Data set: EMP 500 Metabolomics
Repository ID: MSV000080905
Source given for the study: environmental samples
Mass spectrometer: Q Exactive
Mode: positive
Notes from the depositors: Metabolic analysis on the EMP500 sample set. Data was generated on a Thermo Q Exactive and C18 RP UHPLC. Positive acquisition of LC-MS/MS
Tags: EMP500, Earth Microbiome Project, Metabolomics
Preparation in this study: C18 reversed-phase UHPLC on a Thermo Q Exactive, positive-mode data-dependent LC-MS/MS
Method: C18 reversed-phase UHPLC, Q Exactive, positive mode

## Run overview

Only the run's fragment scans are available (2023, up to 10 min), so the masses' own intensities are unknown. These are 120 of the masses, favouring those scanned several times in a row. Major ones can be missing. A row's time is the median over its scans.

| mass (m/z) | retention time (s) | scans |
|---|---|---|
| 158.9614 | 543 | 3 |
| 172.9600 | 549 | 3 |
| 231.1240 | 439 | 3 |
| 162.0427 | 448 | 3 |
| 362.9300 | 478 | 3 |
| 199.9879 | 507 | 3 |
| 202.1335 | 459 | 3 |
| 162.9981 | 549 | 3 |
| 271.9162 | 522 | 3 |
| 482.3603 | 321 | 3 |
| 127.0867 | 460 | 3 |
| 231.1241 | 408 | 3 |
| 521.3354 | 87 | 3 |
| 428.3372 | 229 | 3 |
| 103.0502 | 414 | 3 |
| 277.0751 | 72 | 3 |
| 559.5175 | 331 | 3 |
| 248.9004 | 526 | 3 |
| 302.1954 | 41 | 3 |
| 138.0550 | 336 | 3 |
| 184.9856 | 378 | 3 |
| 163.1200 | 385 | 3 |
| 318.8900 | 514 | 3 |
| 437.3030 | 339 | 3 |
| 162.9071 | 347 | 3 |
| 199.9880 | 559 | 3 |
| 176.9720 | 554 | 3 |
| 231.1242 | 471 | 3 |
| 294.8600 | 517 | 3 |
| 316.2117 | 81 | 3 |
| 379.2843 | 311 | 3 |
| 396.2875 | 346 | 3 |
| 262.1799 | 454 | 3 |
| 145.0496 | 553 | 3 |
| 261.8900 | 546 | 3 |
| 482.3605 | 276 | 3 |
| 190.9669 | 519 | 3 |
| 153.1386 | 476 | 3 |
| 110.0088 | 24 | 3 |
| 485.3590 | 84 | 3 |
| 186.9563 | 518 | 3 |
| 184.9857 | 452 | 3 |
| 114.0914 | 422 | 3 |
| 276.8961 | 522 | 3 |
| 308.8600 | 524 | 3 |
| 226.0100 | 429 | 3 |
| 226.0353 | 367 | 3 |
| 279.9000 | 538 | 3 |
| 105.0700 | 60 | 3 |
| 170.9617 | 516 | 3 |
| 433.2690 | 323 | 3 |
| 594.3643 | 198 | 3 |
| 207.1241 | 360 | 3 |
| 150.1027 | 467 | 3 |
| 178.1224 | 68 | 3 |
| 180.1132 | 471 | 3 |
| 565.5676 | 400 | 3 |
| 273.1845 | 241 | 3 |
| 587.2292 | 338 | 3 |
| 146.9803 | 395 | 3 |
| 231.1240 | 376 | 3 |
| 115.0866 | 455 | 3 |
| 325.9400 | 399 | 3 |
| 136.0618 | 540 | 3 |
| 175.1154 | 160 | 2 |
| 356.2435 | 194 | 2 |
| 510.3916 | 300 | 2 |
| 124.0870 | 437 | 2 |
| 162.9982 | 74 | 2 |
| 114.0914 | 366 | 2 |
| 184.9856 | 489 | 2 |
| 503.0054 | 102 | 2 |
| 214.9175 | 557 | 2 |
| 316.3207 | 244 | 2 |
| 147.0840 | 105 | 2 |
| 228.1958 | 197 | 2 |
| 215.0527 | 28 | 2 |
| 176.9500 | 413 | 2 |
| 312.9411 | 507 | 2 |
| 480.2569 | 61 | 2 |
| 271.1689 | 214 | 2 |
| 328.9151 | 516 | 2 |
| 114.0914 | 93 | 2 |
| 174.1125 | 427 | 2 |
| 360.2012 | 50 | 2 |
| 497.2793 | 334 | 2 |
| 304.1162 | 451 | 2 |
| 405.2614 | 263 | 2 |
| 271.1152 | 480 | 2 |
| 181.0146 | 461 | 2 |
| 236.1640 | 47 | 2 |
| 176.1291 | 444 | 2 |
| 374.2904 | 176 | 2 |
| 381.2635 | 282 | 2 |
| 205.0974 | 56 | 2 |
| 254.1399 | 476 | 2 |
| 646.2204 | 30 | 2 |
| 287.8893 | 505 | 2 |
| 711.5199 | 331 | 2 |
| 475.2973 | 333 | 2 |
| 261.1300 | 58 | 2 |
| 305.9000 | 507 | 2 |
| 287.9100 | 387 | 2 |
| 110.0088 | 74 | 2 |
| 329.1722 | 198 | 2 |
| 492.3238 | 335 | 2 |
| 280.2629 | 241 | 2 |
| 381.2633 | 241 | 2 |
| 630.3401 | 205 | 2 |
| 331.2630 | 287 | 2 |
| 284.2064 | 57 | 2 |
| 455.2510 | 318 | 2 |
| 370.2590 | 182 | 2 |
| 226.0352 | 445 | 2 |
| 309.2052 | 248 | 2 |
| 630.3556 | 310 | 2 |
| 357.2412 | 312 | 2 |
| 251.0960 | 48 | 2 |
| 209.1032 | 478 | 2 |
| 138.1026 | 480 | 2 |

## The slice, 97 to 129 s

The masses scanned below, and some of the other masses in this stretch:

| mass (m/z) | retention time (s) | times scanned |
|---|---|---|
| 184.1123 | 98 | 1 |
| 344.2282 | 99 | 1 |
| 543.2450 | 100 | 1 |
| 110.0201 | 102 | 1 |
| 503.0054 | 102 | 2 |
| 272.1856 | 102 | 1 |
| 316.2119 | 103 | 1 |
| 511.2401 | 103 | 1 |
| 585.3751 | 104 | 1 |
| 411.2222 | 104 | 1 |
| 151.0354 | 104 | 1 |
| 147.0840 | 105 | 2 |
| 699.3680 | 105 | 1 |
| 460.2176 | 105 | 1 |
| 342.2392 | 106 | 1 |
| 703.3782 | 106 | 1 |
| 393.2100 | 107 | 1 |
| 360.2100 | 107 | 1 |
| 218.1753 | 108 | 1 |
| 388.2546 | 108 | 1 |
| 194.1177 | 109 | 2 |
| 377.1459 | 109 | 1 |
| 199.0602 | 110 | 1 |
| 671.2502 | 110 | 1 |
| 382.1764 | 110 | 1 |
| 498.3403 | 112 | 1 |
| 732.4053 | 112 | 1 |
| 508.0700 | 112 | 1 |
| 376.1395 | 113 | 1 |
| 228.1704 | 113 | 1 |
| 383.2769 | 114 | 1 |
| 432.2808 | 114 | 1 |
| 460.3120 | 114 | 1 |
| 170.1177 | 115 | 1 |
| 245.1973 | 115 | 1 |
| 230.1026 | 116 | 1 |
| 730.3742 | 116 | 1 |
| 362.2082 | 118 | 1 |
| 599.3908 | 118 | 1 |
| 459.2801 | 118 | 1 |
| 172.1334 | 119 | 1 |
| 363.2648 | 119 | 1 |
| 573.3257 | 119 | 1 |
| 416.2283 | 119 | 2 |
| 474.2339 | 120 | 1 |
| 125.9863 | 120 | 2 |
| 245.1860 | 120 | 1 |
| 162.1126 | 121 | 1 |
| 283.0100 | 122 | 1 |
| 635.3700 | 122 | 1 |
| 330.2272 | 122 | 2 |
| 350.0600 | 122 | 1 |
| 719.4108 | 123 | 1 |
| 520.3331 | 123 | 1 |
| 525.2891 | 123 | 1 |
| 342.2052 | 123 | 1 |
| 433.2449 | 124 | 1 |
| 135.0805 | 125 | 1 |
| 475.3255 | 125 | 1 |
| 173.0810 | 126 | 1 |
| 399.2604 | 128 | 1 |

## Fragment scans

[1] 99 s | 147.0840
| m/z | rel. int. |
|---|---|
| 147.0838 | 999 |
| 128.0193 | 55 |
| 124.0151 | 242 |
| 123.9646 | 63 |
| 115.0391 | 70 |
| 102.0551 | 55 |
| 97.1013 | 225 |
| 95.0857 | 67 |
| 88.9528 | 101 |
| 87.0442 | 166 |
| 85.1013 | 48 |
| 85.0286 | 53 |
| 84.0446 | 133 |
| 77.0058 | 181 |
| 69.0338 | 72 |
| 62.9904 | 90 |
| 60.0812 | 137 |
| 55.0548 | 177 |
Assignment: By mass alone: 97.1013 C7H13+, 85.1013 C6H13+, 55.0548 C4H7+.

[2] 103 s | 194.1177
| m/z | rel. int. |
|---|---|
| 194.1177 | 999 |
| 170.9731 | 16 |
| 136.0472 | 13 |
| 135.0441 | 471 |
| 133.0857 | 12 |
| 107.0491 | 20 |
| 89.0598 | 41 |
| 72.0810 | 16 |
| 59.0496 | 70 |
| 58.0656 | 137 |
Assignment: C11H16NO2+; most likely C11H16NO2 as [M]+. No structure assigned. Confidence 0.86.
Peak formulas, by exact mass:
- 58.0656 = C3H8N+
- 59.0496 = C3H7O+
- 107.0491 = C7H7O+ (C4H9NO lost)
- 135.0441 = C8H7O2+ (C3H9N lost)
- 194.1177 = C11H16NO2+ precursor
Candidates for C11H16NO2 [M]+, with the chance of each:
- (4-carboxyphenyl)methyl-trimethylazanium, C[N+](C)(C)Cc1ccc(C(=O)O)cc1 (57%)
- (3-carboxyphenyl)methyl-trimethylazanium, C[N+](C)(C)Cc1cccc(C(=O)O)c1 (6%)
- other (37%)

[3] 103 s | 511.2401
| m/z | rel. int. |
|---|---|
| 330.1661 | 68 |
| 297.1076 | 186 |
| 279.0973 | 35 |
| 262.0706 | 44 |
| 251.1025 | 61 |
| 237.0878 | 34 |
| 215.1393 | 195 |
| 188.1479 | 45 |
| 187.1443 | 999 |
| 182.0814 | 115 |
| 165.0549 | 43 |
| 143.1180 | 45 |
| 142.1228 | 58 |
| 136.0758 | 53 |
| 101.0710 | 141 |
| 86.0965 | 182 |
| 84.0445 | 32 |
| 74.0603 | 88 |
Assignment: C23H35N4O9+; most likely C23H34N4O9 as [M+H]+. No structure assigned. Confidence 1.00. Class: Polypeptides.
Peak formulas, by exact mass:
- 74.0603 = C3H8NO+
- 86.0965 = C5H12N+
- 101.0710 = C4H9N2O+
- 136.0758 = C8H10NO+
- 142.1228 = C8H16NO+
- 143.1180 = C7H15N2O+
- 165.0549 = C9H9O3+
- 182.0814 = C9H12NO3+
- 187.1443 = C9H19N2O2+
- 215.1393 = C10H19N2O3+
- 251.1025 = C12H15N2O4+
- 262.0706 = C13H12NO5+
- 297.1076 = C13H17N2O6+
- 330.1661 = C14H24N3O6+

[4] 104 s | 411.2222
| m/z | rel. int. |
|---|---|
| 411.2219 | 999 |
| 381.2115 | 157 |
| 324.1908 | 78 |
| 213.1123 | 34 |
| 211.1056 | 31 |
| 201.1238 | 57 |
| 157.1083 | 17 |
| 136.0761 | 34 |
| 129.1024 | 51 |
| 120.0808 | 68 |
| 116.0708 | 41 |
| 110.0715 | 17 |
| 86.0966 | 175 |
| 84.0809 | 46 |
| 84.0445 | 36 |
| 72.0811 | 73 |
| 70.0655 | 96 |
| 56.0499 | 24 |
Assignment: Best ion formula, uncertain: C17H32N4NaO6+. Confidence 0.65.
Peak formulas, by exact mass:
- 56.0499 = C3H6N+
- 70.0655 = C4H8N+
- 72.0811 = C4H10N+
- 84.0445 = C4H6NO+
- 84.0809 = C5H10N+
- 86.0966 = C5H12N+
- 110.0715 = C5H8N3+
- 116.0708 = C5H10NO2+
- 120.0808 = C8H10N+
- 129.1024 = C6H13N2O+
- 136.0761 = C8H10NO+
- 157.1083 = C6H13N4O+
- 201.1238 = C9H17N2O3+
- 211.1056 = C8H16N2NaO3+
- 381.2115 = C16H30N4NaO5+ (CH2O lost)
- 411.2219 = C17H32N4NaO6+ precursor

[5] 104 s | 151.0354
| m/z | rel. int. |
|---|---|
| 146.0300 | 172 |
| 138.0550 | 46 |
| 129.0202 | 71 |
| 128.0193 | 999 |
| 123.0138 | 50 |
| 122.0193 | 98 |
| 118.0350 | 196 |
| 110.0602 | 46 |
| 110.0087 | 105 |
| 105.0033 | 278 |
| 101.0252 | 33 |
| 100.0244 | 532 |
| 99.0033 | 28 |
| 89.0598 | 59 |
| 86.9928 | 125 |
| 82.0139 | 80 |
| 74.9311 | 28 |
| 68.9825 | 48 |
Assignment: Reads as magnesium adduct ion (MgC5H7N2O2+). Confidence 0.79.

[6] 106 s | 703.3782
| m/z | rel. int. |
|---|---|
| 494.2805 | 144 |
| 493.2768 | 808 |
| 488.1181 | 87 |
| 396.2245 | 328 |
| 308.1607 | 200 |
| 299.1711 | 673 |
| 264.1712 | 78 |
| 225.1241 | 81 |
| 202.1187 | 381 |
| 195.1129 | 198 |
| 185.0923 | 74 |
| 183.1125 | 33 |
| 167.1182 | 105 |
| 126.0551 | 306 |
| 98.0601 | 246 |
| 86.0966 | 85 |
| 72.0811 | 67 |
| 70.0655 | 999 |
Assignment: Best ion formula, uncertain: C33H51N8O9+. Confidence 0.59.
Peak formulas, by exact mass:
- 70.0655 = C4H8N+
- 72.0811 = C4H10N+
- 86.0966 = C5H12N+
- 98.0601 = C5H8NO+
- 126.0551 = C6H8NO2+
- 167.1182 = C9H15N2O+
- 185.0923 = C8H13N2O3+
- 195.1129 = C10H15N2O2+
- 202.1187 = C8H16N3O3+
- 225.1241 = C11H17N2O3+
- 264.1712 = C14H22N3O2+
- 493.2768 = C23H37N6O6+

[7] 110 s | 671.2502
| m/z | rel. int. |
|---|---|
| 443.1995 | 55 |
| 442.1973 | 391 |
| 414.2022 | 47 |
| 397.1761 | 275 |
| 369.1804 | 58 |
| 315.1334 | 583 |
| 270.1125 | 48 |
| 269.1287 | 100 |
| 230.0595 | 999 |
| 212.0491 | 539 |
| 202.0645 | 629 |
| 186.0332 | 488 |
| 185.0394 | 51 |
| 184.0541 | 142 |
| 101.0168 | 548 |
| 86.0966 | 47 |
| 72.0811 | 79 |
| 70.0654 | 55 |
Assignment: By mass alone: 72.0811 C4H10N+, 70.0654 C4H8N+.

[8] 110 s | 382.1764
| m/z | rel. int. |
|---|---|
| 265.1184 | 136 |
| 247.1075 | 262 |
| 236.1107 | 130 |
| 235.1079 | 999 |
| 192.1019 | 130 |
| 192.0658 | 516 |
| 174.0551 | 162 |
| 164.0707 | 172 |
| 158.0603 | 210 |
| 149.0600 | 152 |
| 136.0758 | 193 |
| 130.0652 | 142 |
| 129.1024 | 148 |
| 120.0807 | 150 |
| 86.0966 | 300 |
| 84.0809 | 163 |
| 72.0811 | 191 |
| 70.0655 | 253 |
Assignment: Best ion formula, uncertain: C21H24N3O4+. Confidence 0.58.
Peak formulas, by exact mass:
- 70.0655 = C4H8N+
- 72.0811 = C4H10N+
- 84.0809 = C5H10N+
- 86.0966 = C5H12N+
- 120.0807 = C8H10N+
- 129.1024 = C6H13N2O+
- 130.0652 = C9H8N+
- 136.0758 = C8H10NO+
- 149.0600 = C9H9O2+
- 158.0603 = C10H8NO+
- 164.0707 = C9H10NO2+
- 174.0551 = C10H8NO2+
- 192.0658 = C10H10NO3+
- 192.1019 = C11H14NO2+
- 235.1079 = C12H15N2O3+
- 247.1075 = C13H15N2O3+
- 265.1184 = C13H17N2O4+

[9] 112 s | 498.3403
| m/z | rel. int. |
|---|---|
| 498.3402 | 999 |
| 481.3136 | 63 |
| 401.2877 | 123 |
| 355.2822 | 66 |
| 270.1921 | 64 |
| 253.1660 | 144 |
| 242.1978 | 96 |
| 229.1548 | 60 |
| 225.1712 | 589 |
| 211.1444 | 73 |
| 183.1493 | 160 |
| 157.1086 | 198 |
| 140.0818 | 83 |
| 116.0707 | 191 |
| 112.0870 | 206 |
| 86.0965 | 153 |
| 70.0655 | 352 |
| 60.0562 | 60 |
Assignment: C23H44N7O5+; most likely C23H43N7O5 as [M+H]+. No structure assigned. Confidence 0.98.
Peak formulas, by exact mass:
- 70.0655 = C4H8N+
- 86.0965 = C5H12N+
- 112.0870 = C5H10N3+
- 116.0707 = C5H10NO2+
- 140.0818 = C6H10N3O+
- 157.1086 = C6H13N4O+
- 183.1493 = C10H19N2O+
- 211.1444 = C11H19N2O2+
- 225.1712 = C11H21N4O+
- 229.1548 = C11H21N2O3+
- 242.1978 = C11H24N5O+
- 253.1660 = C12H21N4O2+
- 270.1921 = C12H24N5O2+
- 355.2822 = C17H35N6O2+
- 401.2877 = C18H37N6O4+ (C5H7NO lost)
- 481.3136 = C23H41N6O5+ (NH3 lost)
- 498.3402 = C23H44N7O5+ precursor

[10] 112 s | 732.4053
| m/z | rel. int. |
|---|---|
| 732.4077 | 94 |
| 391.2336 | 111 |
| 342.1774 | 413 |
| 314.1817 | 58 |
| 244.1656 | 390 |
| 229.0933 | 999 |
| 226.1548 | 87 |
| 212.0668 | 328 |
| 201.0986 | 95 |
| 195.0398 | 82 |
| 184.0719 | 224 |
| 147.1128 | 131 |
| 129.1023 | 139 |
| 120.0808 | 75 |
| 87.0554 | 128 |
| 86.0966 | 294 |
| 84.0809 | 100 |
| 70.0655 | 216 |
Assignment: By mass alone: 147.1128 C6H15N2O2+, 120.0808 C8H10N+, 87.0554 C3H7N2O+, 86.0966 C5H12N+, 84.0809 C5H10N+, 70.0655 C4H8N+.

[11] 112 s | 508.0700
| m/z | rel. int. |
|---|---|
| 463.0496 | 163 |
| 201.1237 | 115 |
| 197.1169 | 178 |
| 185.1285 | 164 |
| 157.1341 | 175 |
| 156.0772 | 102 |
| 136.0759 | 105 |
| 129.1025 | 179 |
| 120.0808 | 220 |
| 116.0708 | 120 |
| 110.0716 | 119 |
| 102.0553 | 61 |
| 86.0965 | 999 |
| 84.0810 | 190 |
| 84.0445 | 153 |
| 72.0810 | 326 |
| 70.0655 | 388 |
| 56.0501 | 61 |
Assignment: Losses from the precursor: CH3NO to 463.0496. By mass alone: 157.1341 C8H17N2O+, 136.0759 C8H10NO+, 129.1025 C6H13N2O+, 120.0808 C8H10N+, 116.0708 C5H10NO2+, 102.0553 C4H8NO2+, 86.0965 C5H12N+, 84.0810 C5H10N+, 84.0445 C4H6NO+, 72.0810 C4H10N+, 70.0655 C4H8N+, 56.0501 C3H6N+.

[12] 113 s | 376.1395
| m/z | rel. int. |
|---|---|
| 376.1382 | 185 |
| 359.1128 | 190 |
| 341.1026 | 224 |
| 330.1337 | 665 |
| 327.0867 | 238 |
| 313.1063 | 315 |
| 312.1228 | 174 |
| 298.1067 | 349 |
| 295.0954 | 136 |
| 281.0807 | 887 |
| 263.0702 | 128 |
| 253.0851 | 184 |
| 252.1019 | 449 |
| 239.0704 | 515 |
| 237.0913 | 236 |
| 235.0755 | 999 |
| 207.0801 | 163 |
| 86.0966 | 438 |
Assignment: The ion is C19H22NO7+. Confidence 0.99.
Peak formulas, by exact mass:
- 86.0966 = C5H12N+
- 207.0801 = C15H11O+
- 235.0755 = C16H11O2+
- 237.0913 = C16H13O2+
- 239.0704 = C15H11O3+
- 252.1019 = C16H14NO2+
- 253.0851 = C16H13O3+
- 263.0702 = C17H11O3+
- 281.0807 = C17H13O4+
- 295.0954 = C18H15O4+
- 298.1067 = C17H16NO4+ (C2H6O3 lost)
- 312.1228 = C18H18NO4+ (CH2O2 + H2O lost)
- 313.1063 = C18H17O5+ (CH5NO2 lost)
- 327.0867 = C18H15O6+
- 330.1337 = C18H20NO5+ (CH2O2 lost)
- 341.1026 = C19H17O6+ (H2O + NH3 lost)
- 359.1128 = C19H19O7+ (NH3 lost)
- 376.1382 = C19H22NO7+ precursor

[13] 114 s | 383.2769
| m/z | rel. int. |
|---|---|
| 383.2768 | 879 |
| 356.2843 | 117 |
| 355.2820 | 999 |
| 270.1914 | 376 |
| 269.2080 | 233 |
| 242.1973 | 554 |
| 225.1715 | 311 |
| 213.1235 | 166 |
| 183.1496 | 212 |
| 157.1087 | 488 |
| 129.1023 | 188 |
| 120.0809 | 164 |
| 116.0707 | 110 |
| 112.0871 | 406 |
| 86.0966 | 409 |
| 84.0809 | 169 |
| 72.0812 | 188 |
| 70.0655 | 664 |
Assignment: Losses from the precursor: CO to 355.2820. By mass alone: 120.0809 C8H10N+, 116.0707 C5H10NO2+, 86.0966 C5H12N+, 84.0809 C5H10N+, 72.0812 C4H10N+, 70.0655 C4H8N+.

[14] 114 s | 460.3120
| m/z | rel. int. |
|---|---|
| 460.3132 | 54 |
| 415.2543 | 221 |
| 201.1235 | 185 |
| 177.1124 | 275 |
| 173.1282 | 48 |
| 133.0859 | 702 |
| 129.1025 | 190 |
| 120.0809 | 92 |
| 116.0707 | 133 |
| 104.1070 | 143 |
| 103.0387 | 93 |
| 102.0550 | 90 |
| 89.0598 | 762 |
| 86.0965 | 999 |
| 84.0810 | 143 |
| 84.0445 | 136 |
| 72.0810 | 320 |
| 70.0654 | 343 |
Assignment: Best ion formula, uncertain: C20H46NO10+. Confidence 0.88.
Peak formulas, by exact mass:
- 89.0598 = C4H9O2+
- 103.0387 = C4H7O3+
- 133.0859 = C6H13O3+
- 177.1124 = C8H17O4+
- 415.2543 = C18H39O10+ (C2H7N lost)
- 460.3132 = C20H46NO10+ precursor

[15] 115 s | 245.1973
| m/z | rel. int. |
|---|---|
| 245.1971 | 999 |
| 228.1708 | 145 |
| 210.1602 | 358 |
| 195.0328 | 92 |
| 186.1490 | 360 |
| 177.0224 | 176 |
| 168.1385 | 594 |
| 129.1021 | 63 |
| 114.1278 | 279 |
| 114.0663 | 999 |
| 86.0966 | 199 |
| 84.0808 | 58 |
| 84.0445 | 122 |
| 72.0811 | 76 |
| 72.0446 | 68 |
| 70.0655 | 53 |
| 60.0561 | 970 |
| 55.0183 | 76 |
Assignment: C11H25N4O2+; most likely C11H24N4O2 as [M+H]+. No structure assigned. Confidence 0.76.
Peak formulas, by exact mass:
- 55.0183 = C3H3O+
- 70.0655 = C4H8N+
- 72.0446 = C3H6NO+
- 72.0811 = C4H10N+
- 84.0445 = C4H6NO+
- 84.0808 = C5H10N+
- 86.0966 = C5H12N+
- 114.0663 = C4H8N3O+
- 114.1278 = C7H16N+
- 129.1021 = C6H13N2O+
- 168.1385 = C10H18NO+ (CH7N3O lost)
- 186.1490 = C10H20NO2+ (CH5N3 lost)
- 210.1602 = C11H20N3O+ (H2O + NH3 lost)
- 228.1708 = C11H22N3O2+ (NH3 lost)
- 245.1971 = C11H25N4O2+ precursor

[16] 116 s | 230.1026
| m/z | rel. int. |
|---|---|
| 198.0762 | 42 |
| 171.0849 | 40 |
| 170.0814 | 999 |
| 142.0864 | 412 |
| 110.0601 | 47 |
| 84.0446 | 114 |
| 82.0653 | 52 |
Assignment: Tentatively COC(=O)C(C)N1C(=O)CCC1C(=O)OC (C10H15NO5, [M+H]+). Confidence 0.67. Class: Carboxylic acids and derivatives.
Peak formulas, by exact mass:
- 82.0653 = C5H8N+
- 84.0446 = C4H6NO+
- 110.0601 = C6H8NO+
- 142.0864 = C7H12NO2+ (C3H4O3 lost)
- 170.0814 = C8H12NO3+ (C2H4O2 lost)
- 198.0762 = C9H12NO4+ (CH4O lost)
Candidates for C10H15NO5 [M+H]+, with the chance of each:
- COC(=O)C(C)N1C(=O)CCC1C(=O)OC (67%)
- other (33%)

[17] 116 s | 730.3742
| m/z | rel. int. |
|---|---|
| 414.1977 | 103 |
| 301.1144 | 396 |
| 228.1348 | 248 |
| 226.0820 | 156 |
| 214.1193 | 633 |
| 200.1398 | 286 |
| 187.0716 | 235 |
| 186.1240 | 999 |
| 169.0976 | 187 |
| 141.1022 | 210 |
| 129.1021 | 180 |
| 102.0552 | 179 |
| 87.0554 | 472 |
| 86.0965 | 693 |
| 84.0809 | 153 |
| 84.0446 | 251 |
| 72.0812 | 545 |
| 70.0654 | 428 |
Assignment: By mass alone: 102.0552 C4H8NO2+, 87.0554 C3H7N2O+, 86.0965 C5H12N+, 84.0809 C5H10N+, 84.0446 C4H6NO+, 72.0812 C4H10N+, 70.0654 C4H8N+.

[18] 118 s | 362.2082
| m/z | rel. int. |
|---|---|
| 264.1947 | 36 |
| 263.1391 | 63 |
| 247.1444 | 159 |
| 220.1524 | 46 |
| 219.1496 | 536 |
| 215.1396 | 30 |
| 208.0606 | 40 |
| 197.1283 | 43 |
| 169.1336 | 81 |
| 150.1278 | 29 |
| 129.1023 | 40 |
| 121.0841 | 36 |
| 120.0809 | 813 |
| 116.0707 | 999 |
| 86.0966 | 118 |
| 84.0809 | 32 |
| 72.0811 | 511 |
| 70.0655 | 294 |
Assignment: Tentatively Val-Phe-Pro, CC(C)C(N)C(=O)NC(Cc1ccccc1)C(=O)N1CCCC1C(=O)O or a related isomer (C19H27N3O4, [M+H]+). Confidence 0.51. Class: Carboxylic acids and derivatives.
Peak formulas, by exact mass:
- 70.0655 = C4H8N+
- 72.0811 = C4H10N+
- 86.0966 = C5H12N+
- 116.0707 = C5H10NO2+
- 120.0809 = C8H10N+
- 169.1336 = C9H17N2O+
- 197.1283 = C10H17N2O2+
- 208.0606 = C10H10NO4+
- 219.1496 = C13H19N2O+
- 247.1444 = C14H19N2O2+
- 263.1391 = C14H19N2O3+ (C5H9NO lost)
Candidates for C19H27N3O4 [M+H]+, with the chance of each:
- Val-Phe-Pro, CC(C)C(N)C(=O)NC(Cc1ccccc1)C(=O)N1CCCC1C(=O)O (43%)
- other (57%)

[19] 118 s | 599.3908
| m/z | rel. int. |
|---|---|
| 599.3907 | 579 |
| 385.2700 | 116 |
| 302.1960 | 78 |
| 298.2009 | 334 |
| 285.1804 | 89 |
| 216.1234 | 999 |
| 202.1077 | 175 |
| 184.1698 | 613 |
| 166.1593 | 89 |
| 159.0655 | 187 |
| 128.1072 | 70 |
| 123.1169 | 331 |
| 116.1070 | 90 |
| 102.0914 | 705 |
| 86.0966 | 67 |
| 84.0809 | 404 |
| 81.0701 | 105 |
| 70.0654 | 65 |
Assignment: By mass alone: 166.1593 C11H20N+, 128.1072 C7H14NO+, 123.1169 C9H15+, 102.0914 C5H12NO+, 86.0966 C5H12N+, 84.0809 C5H10N+, 81.0701 C6H9+, 70.0654 C4H8N+. Ranked ion formulas (unconfirmed): C31H55N2O9+ 0.25.

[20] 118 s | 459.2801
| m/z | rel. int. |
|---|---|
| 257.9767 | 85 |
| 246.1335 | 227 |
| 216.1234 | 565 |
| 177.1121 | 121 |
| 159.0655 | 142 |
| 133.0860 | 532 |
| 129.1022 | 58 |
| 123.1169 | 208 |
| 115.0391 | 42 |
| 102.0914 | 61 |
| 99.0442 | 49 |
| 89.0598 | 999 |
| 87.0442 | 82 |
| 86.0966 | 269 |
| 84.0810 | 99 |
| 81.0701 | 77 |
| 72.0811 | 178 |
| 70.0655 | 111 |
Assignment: By mass alone: 133.0860 C6H13O3+, 123.1169 C9H15+, 89.0598 C4H9O2+, 87.0442 C4H7O2+, 86.0966 C5H12N+, 84.0810 C5H10N+, 81.0701 C6H9+, 72.0811 C4H10N+, 70.0655 C4H8N+.

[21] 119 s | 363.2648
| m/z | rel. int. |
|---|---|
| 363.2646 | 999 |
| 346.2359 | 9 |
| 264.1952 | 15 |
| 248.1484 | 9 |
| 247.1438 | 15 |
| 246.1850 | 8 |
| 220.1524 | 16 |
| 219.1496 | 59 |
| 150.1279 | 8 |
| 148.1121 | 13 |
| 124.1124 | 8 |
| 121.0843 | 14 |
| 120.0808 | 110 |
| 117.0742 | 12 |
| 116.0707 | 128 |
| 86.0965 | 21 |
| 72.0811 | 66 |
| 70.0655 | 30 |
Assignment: Best ion formula, uncertain: C21H35N2O3+. Confidence 0.76.
Peak formulas, by exact mass:
- 70.0655 = C4H8N+
- 72.0811 = C4H10N+
- 86.0965 = C5H12N+
- 116.0707 = C5H10NO2+
- 120.0808 = C8H10N+
- 124.1124 = C8H14N+
- 148.1121 = C10H14N+
- 150.1279 = C10H16N+
- 219.1496 = C13H19N2O+
- 246.1850 = C16H24NO+
- 247.1438 = C14H19N2O2+
- 264.1952 = C16H26NO2+ (C5H9NO lost)
- 363.2646 = C21H35N2O3+ precursor

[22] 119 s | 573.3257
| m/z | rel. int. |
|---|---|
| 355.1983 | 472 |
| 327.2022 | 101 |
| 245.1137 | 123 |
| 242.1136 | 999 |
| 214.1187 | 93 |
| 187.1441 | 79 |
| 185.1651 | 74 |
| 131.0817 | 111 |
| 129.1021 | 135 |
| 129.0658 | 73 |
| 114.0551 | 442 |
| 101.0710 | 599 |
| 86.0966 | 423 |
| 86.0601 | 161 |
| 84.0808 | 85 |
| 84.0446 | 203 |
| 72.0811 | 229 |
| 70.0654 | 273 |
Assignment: By mass alone: 131.0817 C5H11N2O2+, 129.0658 C5H9N2O2+, 114.0551 C5H8NO2+, 101.0710 C4H9N2O+, 86.0966 C5H12N+, 86.0601 C4H8NO+, 84.0808 C5H10N+, 84.0446 C4H6NO+, 72.0811 C4H10N+, 70.0654 C4H8N+.

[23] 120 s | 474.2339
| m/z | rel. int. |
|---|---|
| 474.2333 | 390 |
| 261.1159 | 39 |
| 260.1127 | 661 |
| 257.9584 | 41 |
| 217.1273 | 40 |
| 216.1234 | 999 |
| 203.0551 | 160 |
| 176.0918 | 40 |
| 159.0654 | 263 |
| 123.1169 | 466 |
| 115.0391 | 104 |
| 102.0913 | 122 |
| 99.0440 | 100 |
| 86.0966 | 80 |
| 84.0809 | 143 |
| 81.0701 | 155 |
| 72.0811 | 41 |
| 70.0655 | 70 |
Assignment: Best ion formula, uncertain: C22H36NO10+. Confidence 0.70.
Peak formulas, by exact mass:
- 70.0655 = C4H8N+
- 72.0811 = C4H10N+
- 81.0701 = C6H9+
- 84.0809 = C5H10N+
- 86.0966 = C5H12N+
- 99.0440 = C5H7O2+
- 102.0913 = C5H12NO+
- 115.0391 = C5H7O3+
- 123.1169 = C9H15+
- 159.0654 = C7H11O4+
- 176.0918 = C7H14NO4+
- 203.0551 = C8H11O6+
- 216.1234 = C10H18NO4+
- 260.1127 = C11H18NO6+
- 474.2333 = C22H36NO10+ precursor

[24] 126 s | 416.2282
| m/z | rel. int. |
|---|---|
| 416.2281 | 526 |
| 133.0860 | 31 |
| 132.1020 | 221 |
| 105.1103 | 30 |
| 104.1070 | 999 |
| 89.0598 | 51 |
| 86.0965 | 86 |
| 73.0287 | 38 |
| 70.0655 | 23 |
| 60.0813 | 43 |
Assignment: Best ion formula, uncertain: C20H34NO8+. A better scan would help confirm this. Confidence 0.66.
Peak formulas, by exact mass:
- 60.0813 = C3H10N+
- 86.0965 = C5H12N+
- 89.0598 = C4H9O2+
- 104.1070 = C5H14NO+
- 132.1020 = C6H14NO2+
- 416.2281 = C20H34NO8+ precursor

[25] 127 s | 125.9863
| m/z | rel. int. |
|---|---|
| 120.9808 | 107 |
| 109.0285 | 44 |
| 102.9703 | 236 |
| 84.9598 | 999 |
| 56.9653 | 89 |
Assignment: Reads as calcium adduct ion (CaC3H4NO2+). Confidence 0.65.

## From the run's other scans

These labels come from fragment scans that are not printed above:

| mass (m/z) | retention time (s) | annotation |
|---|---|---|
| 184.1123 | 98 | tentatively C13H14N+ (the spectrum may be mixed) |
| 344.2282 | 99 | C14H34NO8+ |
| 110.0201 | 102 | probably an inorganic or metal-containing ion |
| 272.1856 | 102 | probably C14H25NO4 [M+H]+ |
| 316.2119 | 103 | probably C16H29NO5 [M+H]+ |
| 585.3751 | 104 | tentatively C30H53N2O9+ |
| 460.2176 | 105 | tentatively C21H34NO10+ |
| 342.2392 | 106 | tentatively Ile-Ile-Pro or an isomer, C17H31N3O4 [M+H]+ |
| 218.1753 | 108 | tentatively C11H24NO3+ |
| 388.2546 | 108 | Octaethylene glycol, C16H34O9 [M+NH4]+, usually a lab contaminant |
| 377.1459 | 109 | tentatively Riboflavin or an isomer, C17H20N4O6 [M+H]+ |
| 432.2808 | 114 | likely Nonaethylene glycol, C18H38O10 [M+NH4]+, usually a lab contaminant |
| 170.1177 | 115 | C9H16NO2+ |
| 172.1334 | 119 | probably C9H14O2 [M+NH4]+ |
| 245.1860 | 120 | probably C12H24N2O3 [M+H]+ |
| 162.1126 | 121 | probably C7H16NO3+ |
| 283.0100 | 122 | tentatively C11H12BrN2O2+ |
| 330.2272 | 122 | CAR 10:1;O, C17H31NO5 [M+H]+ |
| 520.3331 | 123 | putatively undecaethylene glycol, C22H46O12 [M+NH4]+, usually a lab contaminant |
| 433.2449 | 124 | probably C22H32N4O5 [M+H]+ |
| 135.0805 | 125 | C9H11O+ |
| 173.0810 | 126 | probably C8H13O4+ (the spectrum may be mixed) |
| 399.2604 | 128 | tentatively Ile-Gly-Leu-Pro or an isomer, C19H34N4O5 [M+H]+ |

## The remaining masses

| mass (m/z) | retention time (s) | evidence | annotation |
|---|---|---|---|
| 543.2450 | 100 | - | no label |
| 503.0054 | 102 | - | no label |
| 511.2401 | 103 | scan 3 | probably C23H34N4O9 [M+H]+ |
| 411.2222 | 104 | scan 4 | tentatively C17H32N4NaO6+ |
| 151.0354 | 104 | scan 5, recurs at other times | probably a magnesium adduct ion (perhaps background, or a peak's tail) |
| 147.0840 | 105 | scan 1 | no label |
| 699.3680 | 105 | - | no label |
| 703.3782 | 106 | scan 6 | tentatively C33H51N8O9+ |
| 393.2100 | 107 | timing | probably [M+Na]+ of the molecule that gives 388.2546 (Octaethylene glycol), usually a lab contaminant |
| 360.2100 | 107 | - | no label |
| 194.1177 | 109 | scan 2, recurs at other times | probably C11H16NO2 [M]+ (perhaps background, or a peak's tail) |
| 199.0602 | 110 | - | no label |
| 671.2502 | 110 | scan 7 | no label |
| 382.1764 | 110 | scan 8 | tentatively C21H24N3O4+ |
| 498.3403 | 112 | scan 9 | probably C23H43N7O5 [M+H]+ |
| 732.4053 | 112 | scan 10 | no label |
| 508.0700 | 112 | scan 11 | no label |
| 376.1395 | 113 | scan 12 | C19H22NO7+ |
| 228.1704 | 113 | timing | probably [M+H-NH3]+ of the molecule that gives 245.1973 (C11H24N4O2) |
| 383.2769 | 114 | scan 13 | no label |
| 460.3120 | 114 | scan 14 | tentatively C20H46NO10+ |
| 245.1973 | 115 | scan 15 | probably C11H24N4O2 [M+H]+ |
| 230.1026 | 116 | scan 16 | tentatively COC(=O)C(C)N1C(=O)CCC1C(=O)OC, C10H15NO5 [M+H]+ |
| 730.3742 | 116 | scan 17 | no label |
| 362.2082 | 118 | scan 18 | tentatively Val-Phe-Pro or an isomer, C19H27N3O4 [M+H]+ |
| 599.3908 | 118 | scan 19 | no label |
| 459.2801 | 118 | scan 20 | no label |
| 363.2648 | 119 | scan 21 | tentatively C21H35N2O3+ |
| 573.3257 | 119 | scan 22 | no label |
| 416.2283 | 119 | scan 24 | tentatively C20H34NO8+ |
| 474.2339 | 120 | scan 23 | tentatively C22H36NO10+ |
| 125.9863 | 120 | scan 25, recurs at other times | probably a calcium adduct ion (perhaps background, or a peak's tail) |
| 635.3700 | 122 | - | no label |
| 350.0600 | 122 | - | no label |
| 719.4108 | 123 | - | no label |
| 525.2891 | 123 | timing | probably [M+Na]+ of the molecule that gives 520.3331 (putatively undecaethylene glycol), usually a lab contaminant |
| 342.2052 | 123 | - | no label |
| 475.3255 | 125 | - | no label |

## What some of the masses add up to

- At 108 s, 2 masses probably come from one molecule, Octaethylene glycol (C16H34O9), usually a lab contaminant: 388.2546 [M+NH4]+ and 393.2100 [M+Na]+.
- At 115 s, 2 masses probably come from one molecule, C11H24N4O2: 245.1973 [M+H]+ and 228.1704 [M+H-NH3]+.
- At 123 s, 2 masses probably come from one molecule, putatively undecaethylene glycol (C22H46O12), usually a lab contaminant: 520.3331 [M+NH4]+ and 525.2891 [M+Na]+.